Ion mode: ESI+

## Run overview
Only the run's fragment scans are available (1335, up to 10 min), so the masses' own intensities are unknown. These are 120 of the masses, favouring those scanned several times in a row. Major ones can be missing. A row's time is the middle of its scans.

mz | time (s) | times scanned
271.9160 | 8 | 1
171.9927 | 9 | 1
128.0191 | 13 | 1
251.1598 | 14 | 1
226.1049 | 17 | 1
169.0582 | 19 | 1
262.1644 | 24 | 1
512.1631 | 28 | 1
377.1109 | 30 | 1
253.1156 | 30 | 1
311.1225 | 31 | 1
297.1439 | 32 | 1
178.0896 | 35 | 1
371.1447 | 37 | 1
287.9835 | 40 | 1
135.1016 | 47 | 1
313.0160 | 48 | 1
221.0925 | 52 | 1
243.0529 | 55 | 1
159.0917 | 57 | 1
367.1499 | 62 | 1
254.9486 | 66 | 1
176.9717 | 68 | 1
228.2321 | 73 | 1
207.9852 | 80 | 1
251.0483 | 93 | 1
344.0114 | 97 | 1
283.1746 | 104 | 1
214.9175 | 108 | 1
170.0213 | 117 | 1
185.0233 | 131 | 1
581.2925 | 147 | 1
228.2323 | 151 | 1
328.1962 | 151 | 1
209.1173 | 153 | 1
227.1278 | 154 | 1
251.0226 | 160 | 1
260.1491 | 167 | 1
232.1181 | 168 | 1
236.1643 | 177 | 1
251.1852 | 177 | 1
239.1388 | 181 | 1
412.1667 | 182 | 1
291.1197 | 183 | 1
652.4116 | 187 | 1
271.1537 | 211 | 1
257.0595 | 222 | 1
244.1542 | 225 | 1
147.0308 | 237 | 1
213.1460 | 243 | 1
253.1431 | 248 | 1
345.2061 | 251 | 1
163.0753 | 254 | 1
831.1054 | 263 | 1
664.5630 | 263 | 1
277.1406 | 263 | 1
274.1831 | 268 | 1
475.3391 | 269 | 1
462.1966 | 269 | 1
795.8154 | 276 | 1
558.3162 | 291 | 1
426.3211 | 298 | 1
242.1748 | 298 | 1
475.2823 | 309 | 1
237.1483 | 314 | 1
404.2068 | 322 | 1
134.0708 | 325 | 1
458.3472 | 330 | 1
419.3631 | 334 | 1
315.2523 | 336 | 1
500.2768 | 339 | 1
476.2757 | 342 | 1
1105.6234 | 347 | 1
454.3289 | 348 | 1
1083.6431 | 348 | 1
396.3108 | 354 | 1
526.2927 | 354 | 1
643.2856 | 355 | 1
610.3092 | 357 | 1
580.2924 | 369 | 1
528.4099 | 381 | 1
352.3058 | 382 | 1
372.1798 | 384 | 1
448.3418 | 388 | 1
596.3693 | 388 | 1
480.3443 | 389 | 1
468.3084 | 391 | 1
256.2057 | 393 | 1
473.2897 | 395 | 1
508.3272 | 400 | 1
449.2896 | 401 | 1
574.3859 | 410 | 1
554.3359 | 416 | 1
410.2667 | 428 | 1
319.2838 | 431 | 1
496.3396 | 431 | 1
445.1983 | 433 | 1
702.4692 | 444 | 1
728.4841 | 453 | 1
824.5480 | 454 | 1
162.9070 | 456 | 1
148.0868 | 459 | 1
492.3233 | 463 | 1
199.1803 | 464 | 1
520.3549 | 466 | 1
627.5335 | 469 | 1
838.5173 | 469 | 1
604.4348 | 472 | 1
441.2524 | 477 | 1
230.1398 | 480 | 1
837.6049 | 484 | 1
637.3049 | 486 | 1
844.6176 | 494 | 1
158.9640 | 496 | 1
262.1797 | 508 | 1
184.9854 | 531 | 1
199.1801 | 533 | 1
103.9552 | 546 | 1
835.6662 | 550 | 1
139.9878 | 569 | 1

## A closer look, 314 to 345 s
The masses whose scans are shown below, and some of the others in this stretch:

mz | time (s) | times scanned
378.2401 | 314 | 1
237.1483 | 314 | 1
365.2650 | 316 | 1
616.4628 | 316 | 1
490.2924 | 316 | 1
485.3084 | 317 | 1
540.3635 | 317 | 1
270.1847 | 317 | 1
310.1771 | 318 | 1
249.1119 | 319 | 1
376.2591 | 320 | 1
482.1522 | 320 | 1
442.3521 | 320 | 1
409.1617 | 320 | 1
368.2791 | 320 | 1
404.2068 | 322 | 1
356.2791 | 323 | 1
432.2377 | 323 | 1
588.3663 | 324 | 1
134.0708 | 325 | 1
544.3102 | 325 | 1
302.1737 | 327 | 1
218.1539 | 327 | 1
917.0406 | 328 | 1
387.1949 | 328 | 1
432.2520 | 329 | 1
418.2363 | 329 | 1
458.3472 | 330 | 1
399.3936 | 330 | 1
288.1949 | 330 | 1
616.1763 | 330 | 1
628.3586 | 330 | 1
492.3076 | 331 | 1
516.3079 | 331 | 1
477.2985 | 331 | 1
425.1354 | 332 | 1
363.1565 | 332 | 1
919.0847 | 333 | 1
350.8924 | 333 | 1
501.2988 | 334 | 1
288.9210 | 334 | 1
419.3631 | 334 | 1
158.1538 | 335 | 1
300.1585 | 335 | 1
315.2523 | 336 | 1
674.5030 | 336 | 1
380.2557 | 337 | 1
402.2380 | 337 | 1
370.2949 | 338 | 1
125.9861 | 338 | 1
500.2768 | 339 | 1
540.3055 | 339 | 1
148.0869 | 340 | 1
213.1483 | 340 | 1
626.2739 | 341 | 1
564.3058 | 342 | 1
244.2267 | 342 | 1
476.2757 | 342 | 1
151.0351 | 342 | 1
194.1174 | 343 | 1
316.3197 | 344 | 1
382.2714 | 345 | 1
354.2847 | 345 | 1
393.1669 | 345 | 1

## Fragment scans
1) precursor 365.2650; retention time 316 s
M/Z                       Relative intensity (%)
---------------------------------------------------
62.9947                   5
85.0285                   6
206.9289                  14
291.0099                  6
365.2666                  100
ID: Best ion formula, uncertain: C20H38NaO4+. This ion alone may not settle the call.

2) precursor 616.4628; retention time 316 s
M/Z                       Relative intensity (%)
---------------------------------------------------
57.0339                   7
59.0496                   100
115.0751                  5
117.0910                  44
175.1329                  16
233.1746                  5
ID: [M+NH4]+ of C30H62O11; best candidate, uncertain: PPG (10), CC(O)COC(C)COC(C)COC(C)COC(C)COC(C)COC(C)COC(C)COC(C)COC(C)CO. Class: Organooxygen compounds.
Assigned peaks:
- 233.1746 = C12H25O4+
- 175.1329 = C9H19O3+
- 117.0910 = C6H13O2+
- 115.0751 = C6H11O2+
- 59.0496 = C3H7O+
- 57.0339 = C3H5O+
Ranked candidates for C30H62O11 [M+NH4]+:
- PPG (10), CC(O)COC(C)COC(C)COC(C)COC(C)COC(C)COC(C)COC(C)COC(C)COC(C)CO: 0.68
- CC(O)COC(C)COC(C)COC(C)COC(C)COCC(C)OCC(C)OCC(C)OCC(C)OCC(C)O: 0.06
- something else: 0.26

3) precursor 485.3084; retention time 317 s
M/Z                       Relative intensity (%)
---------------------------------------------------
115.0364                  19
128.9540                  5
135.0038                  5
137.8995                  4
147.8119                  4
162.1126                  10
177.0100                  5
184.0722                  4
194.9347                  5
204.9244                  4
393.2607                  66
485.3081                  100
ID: Likely formula C24H46O8 ([M+Na]+, ion C24H46NaO8+). A better scan would help confirm this.
Assigned peaks:
- 485.3081 = C24H46NaO8+ (precursor)
- 393.2607 = C21H38NaO5+
- 115.0364 = C3H8NaO3+

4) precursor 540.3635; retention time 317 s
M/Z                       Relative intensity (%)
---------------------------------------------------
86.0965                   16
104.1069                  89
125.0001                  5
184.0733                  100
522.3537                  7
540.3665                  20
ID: Likely formula C26H54NO8P ([M+H]+, ion C26H55NO8P+).
Assigned peaks:
- 540.3665 = C26H55NO8P+ (precursor)
- 522.3537 = C26H53NO7P+
- 184.0733 = C5H15NO4P+
- 125.0001 = C2H6O4P+
- 104.1069 = C5H14NO+
- 86.0965 = C5H12N+

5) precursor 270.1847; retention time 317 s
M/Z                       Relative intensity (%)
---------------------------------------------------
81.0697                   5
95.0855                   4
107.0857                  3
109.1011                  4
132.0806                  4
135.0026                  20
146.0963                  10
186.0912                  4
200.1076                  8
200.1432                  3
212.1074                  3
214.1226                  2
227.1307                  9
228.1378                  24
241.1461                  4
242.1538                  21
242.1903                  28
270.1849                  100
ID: Best ion formula, uncertain: C18H24NO+.
Assigned peaks:
- 270.1849 = C18H24NO+ (precursor)
- 242.1903 = C17H24N+
- 242.1538 = C16H20NO+
- 241.1461 = C16H19NO+•
- 228.1378 = C15H18NO+
- 227.1307 = C15H17NO+•
- 214.1226 = C14H16NO+
- 212.1074 = C14H14NO+
- 200.1432 = C14H18N+
- 200.1076 = C13H14NO+
- 186.0912 = C12H12NO+
- 146.0963 = C10H12N+
- 132.0806 = C9H10N+
- 109.1011 = C8H13+
- 107.0857 = C8H11+
- 95.0855 = C7H11+
- 81.0697 = C6H9+

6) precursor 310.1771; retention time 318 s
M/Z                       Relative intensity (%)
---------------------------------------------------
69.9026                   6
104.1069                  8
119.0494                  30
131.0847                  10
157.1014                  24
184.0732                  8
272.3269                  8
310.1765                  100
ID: Best ion formula, uncertain: C15H24N3O4+. A better scan would help confirm this.
Assigned peaks:
- 310.1765 = C15H24N3O4+ (precursor)
- 157.1014 = C12H13+
- 131.0847 = C10H11+
- 119.0494 = C8H7O+
- 104.1069 = C5H14NO+

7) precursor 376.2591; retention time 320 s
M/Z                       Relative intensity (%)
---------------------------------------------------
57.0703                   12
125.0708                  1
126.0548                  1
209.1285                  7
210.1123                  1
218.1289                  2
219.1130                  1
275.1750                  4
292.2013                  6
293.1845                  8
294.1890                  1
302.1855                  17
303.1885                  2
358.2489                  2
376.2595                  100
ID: [M+H]+ of C21H33N3O3, probably CC(C)(C)C(=O)Nc1cc(NC(=O)C(C)(C)C)cc(NC(=O)C(C)(C)C)c1.
Assigned peaks:
- 376.2595 = C21H34N3O3+ (precursor)
- 358.2489 = C21H32N3O2+
- 302.1855 = C17H24N3O2+
- 292.2013 = C16H26N3O2+ (*Nc1cc(NC(=O)C(C)(C)C)cc(NC(=O)C(C)(C)C)c1)
- 275.1750 = C16H23N2O2+ (*c1cc(NC(=O)C(C)(C)C)cc(NC(=O)C(C)(C)C)c1)
- 219.1130 = C12H15N2O2+
- 218.1289 = C12H16N3O+
- 210.1123 = C11H16NO3+
- 209.1285 = C11H17N2O2+
- 126.0548 = C6H8NO2+
- 57.0703 = C4H9+ (*C(C)(C)C)
Ranked candidates for C21H33N3O3 [M+H]+:
- CC(C)(C)C(=O)Nc1cc(NC(=O)C(C)(C)C)cc(NC(=O)C(C)(C)C)c1: 0.76
- something else: 0.24

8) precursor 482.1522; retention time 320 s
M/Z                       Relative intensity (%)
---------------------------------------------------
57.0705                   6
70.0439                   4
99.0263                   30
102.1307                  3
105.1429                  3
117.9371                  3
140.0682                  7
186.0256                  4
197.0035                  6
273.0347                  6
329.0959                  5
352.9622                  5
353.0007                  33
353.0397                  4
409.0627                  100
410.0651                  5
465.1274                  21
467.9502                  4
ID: Mass differences fit NH3 to 465.1274. Formula candidates: C28H24N3O3S+ 0.75. If C28H24N3O3S+: fragments: 465.1274 C28H21N2O3S+, 409.0627 C24H13N2O3S+, 99.0263 C5H7S+, 57.0705 C4H9+. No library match.

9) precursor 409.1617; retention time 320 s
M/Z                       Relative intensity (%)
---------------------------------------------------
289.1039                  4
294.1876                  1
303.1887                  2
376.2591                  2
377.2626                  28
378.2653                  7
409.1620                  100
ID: Ion formula C22H26NaO6+; adduct and structure open. This ion alone may not settle the call.

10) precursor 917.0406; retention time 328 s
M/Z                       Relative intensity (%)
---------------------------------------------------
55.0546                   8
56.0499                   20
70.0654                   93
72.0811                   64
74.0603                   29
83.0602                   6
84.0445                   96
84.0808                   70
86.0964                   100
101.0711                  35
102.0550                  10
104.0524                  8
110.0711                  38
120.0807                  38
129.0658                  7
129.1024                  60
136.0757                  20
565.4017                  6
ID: Fragments with one fitting formula: 136.0757 C8H10NO+, 129.1024 C6H13N2O+, 129.0658 C5H9N2O2+, 120.0807 C8H10N+, 110.0711 C5H8N3+, 102.0550 C4H8NO2+, 101.0711 C4H9N2O+, 86.0964 C5H12N+, 84.0808 C5H10N+, 84.0445 C4H6NO+, 83.0602 C4H7N2+, 74.0603 C3H8NO+, 72.0811 C4H10N+, 70.0654 C4H8N+, 56.0499 C3H6N+, 55.0546 C4H7+. No formula scored well. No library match.

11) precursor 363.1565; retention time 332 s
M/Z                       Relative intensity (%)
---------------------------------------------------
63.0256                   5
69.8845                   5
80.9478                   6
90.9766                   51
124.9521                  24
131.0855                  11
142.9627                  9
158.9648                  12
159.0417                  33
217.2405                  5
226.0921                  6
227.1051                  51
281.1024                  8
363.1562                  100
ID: Best ion formula, uncertain: C21H24NaO4+. A better scan would help confirm this.

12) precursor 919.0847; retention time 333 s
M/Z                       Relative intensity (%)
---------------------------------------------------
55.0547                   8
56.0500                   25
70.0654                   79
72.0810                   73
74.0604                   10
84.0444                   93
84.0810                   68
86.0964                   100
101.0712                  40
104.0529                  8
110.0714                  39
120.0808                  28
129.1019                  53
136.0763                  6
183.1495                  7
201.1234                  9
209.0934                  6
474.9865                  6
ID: Fragments with one fitting formula: 136.0763 C8H10NO+, 120.0808 C8H10N+, 110.0714 C5H8N3+, 101.0712 C4H9N2O+, 86.0964 C5H12N+, 84.0810 C5H10N+, 84.0444 C4H6NO+, 74.0604 C3H8NO+, 72.0810 C4H10N+, 70.0654 C4H8N+, 56.0500 C3H6N+, 55.0547 C4H7+. No formula scored well. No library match.

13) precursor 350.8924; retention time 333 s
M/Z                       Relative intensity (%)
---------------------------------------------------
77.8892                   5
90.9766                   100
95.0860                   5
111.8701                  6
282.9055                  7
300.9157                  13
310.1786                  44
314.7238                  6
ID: Reads as inorganic or metal-containing ion.

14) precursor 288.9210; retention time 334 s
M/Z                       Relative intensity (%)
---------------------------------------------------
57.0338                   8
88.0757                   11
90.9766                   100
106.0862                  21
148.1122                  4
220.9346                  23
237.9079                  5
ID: Reads as inorganic or metal-containing ion.

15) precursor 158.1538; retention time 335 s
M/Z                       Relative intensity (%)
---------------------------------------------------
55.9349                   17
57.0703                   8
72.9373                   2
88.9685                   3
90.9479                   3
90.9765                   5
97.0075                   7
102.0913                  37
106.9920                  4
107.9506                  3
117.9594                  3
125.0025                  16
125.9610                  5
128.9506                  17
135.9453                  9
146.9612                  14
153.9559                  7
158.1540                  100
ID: Likely formula C9H19NO ([M+H]+, ion C9H20NO+).

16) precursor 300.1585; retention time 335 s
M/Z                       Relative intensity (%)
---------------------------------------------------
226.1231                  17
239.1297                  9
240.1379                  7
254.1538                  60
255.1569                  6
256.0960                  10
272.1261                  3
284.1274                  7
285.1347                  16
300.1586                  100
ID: Best ion formula, uncertain: C18H22NO3+. A better scan would help confirm this.
Assigned peaks:
- 300.1586 = C18H22NO3+ (precursor)
- 284.1274 = C17H18NO3+
- 256.0960 = C15H14NO3+
- 254.1538 = C17H20NO+
- 240.1379 = C16H18NO+
- 239.1297 = C16H17NO+•
- 226.1231 = C15H16NO+

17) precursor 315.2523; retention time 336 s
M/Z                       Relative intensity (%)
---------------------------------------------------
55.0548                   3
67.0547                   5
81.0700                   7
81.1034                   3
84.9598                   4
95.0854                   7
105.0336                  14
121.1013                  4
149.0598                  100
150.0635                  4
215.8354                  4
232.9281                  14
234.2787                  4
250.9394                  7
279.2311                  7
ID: Best ion formula, uncertain: C18H35O4+.

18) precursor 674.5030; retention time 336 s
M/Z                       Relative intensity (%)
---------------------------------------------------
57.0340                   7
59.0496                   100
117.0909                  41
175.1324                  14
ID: [M+NH4]+ of C33H68O12, probably PPG (11), CC(O)COC(C)COC(C)COC(C)COC(C)COC(C)COC(C)COC(C)COC(C)COC(C)COC(C)CO.
Assigned peaks:
- 175.1324 = C9H19O3+
- 117.0909 = C6H13O2+
- 59.0496 = C3H7O+
- 57.0340 = C3H5O+
Ranked candidates for C33H68O12 [M+NH4]+:
- PPG (11), CC(O)COC(C)COC(C)COC(C)COC(C)COC(C)COC(C)COC(C)COC(C)COC(C)COC(C)CO: 0.83
- something else: 0.17

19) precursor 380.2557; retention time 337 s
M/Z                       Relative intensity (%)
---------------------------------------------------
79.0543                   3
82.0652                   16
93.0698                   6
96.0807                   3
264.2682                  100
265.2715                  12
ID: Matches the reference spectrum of SPBP 18:1;O2: C18H38NO5P, ion [M+H]+.
Assigned peaks:
- 96.0807 = C6H10N+
- 93.0698 = C7H9+
- 82.0652 = C5H8N+
- 79.0543 = C6H7+

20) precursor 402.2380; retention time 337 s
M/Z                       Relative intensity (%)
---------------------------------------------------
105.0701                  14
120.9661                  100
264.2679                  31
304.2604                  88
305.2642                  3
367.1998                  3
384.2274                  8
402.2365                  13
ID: Appears at about the same time as scan 19, and the two masses fit one molecule, C18H38NO5P, as [M+H]+ there and [M+Na]+ here. The ion is then C18H38NNaO5P+.

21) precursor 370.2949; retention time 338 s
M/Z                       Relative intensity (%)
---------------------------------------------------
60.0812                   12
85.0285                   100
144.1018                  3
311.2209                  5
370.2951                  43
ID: Likely formula C21H40NO4 ([M]+, ion C21H40NO4+).
Assigned peaks:
- 370.2951 = C21H40NO4+ (precursor)
- 311.2209 = C18H31O4+
- 85.0285 = C4H5O2+
- 60.0812 = C3H10N+

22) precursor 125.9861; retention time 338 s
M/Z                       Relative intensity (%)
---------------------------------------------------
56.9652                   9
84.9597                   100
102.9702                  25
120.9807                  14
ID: Likely calcium adduct ion: CaC3H4NO2+.

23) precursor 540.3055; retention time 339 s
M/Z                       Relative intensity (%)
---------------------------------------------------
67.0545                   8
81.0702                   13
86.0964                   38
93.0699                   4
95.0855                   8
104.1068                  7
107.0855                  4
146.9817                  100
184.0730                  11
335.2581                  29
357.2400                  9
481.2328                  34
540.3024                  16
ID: A weak lead: LPC 18:3, C26H48NO7P, [M+Na]+.
Assigned peaks:
- 540.3024 = C26H48NNaO7P+ (precursor)
- 481.2328 = C23H39NaO7P+
- 335.2581 = C21H35O3+
- 146.9817 = C2H5NaO4P+
- 104.1068 = C5H14NO+
- 95.0855 = C7H11+
- 86.0964 = C5H12N+
- 81.0702 = C6H9+
- 67.0545 = C5H7+

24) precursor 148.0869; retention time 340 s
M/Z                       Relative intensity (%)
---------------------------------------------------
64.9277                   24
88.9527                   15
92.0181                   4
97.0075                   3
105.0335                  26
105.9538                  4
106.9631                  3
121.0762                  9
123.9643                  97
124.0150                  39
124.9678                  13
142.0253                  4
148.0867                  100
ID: Best ion formula, uncertain: C8H10N3+. A better scan would help confirm this. Some main peaks are unassigned, so the spectrum may be mixed.

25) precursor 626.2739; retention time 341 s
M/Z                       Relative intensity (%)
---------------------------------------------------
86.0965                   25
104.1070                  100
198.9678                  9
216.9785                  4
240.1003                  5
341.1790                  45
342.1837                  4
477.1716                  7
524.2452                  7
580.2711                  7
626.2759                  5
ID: Fragments with one fitting formula: 104.1070 C5H14NO+, 86.0965 C5H12N+. No formula scored well. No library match.

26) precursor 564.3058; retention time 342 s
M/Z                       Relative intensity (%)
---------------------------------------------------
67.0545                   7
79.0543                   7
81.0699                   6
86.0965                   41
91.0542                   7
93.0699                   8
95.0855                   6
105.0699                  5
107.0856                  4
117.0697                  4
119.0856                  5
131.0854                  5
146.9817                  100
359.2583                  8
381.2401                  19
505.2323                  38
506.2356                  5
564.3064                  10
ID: Likely the lipid LPC 20:5 (C28H48NO7P, [M+Na]+).
Assigned peaks:
- 564.3064 = C28H48NNaO7P+ (precursor)
- 505.2323 = C25H39NaO7P+
- 359.2583 = C23H35O3+
- 146.9817 = C2H5NaO4P+
- 131.0854 = C10H11+
- 119.0856 = C9H11+
- 117.0697 = C9H9+
- 107.0856 = C8H11+
- 105.0699 = C8H9+
- 95.0855 = C7H11+
- 93.0699 = C7H9+
- 91.0542 = C7H7+
- 86.0965 = C5H12N+
- 81.0699 = C6H9+
- 79.0543 = C6H7+
- 67.0545 = C5H7+

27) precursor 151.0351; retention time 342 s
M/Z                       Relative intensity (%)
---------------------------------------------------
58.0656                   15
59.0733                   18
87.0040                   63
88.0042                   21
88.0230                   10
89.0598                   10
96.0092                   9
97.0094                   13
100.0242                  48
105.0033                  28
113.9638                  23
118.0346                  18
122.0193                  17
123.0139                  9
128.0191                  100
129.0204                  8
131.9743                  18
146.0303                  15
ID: Likely magnesium adduct ion: MgC5H7N2O2+.

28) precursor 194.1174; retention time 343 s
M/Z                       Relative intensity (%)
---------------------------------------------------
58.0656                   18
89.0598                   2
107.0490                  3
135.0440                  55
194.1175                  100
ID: [M]+ of C11H16NO2; best candidate, uncertain: (4-carboxyphenyl)methyl-trimethylazanium, C[N+](C)(C)Cc1ccc(C(=O)O)cc1.
Assigned peaks:
- 194.1175 = C11H16NO2+ (precursor)
- 135.0440 = C8H7O2+
- 107.0490 = C7H7O+
- 58.0656 = C3H8N+
Ranked candidates for C11H16NO2 [M]+:
- (4-carboxyphenyl)methyl-trimethylazanium, C[N+](C)(C)Cc1ccc(C(=O)O)cc1: 0.58
- (3-carboxyphenyl)methyl-trimethylazanium, C[N+](C)(C)Cc1cccc(C(=O)O)c1: 0.06
- something else: 0.36

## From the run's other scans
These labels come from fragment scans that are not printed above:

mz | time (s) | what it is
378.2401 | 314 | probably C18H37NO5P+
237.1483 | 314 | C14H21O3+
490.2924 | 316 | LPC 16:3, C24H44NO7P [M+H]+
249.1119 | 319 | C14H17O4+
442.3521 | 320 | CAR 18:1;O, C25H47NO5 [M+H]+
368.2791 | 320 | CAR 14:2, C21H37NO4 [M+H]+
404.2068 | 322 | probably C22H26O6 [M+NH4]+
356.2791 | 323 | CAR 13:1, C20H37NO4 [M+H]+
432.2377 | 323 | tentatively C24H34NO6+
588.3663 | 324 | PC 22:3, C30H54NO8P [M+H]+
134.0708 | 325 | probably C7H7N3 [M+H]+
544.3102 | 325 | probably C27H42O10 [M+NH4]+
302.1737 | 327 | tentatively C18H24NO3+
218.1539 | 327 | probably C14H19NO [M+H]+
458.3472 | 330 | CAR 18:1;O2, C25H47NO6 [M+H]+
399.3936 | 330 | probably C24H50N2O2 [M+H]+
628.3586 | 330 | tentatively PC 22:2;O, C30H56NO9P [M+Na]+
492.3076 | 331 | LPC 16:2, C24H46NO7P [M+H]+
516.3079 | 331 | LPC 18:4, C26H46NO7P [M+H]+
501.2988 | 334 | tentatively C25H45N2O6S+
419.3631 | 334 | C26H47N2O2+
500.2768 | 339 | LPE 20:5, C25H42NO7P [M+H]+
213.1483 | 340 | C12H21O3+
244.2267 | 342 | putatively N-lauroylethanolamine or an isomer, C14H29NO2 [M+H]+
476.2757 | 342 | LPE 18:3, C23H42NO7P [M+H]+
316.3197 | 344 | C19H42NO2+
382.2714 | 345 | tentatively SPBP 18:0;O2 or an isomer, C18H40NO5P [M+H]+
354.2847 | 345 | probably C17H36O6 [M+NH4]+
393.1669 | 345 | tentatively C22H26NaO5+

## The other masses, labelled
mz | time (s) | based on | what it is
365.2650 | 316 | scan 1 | tentatively C20H38NaO4+
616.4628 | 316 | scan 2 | tentatively PPG (10), C30H62O11 [M+NH4]+, usually a lab contaminant
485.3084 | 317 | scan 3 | probably C24H46O8 [M+Na]+
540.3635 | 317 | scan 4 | probably C26H54NO8P [M+H]+
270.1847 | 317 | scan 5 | tentatively C18H24NO+
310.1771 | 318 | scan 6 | tentatively C15H24N3O4+
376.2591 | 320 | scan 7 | likely CC(C)(C)C(=O)Nc1cc(NC(=O)C(C)(C)C)cc(NC(=O)C(C)(C)C)c1, C21H33N3O3 [M+H]+, usually a lab contaminant
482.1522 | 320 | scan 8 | unlabelled
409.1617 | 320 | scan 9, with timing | probably [M+Na]+ of the molecule that gives 404.2068 (C22H26O6)
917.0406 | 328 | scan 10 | unlabelled
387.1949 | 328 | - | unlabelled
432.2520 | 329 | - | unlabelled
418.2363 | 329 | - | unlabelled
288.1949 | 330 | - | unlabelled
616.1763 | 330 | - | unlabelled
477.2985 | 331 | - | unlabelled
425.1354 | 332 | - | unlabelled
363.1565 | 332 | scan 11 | tentatively C21H24NaO4+
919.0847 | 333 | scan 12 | unlabelled
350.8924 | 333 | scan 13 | probably an inorganic or metal-containing ion
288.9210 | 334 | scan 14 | probably an inorganic or metal-containing ion
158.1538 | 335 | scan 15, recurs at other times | probably C9H19NO [M+H]+ (perhaps background, or a peak's tail)
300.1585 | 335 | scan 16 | tentatively C18H22NO3+
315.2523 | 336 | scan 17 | tentatively C18H35O4+
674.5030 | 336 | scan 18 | likely PPG (11), C33H68O12 [M+NH4]+, usually a lab contaminant
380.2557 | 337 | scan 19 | putatively SPBP 18:1;O2, C18H38NO5P [M+H]+
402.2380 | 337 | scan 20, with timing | probably [M+Na]+ of the molecule that gives 380.2557 (putatively SPBP 18:1;O2)
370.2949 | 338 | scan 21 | probably C21H40NO4 [M]+
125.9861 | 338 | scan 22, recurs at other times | probably a calcium adduct ion (perhaps background, or a peak's tail)
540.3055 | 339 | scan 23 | tentatively LPC 18:3, C26H48NO7P [M+Na]+
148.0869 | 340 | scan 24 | tentatively C8H10N3+ (the spectrum may be mixed)
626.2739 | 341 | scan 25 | unlabelled
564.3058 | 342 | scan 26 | likely LPC 20:5, C28H48NO7P [M+Na]+
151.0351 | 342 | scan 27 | probably a magnesium adduct ion
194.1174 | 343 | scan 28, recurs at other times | tentatively (4-carboxyphenyl)methyl-trimethylazanium, C11H16NO2 [M]+, usually a lab contaminant (perhaps background, or a peak's tail)

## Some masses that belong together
- At 322 s, 2 masses probably come from one molecule, C22H26O6: 404.2068 [M+NH4]+ and 409.1617 [M+Na]+.
- At 337 s, 2 masses probably come from one molecule, putatively SPBP 18:1;O2 (C18H38NO5P): 380.2557 [M+H]+ and 402.2380 [M+Na]+.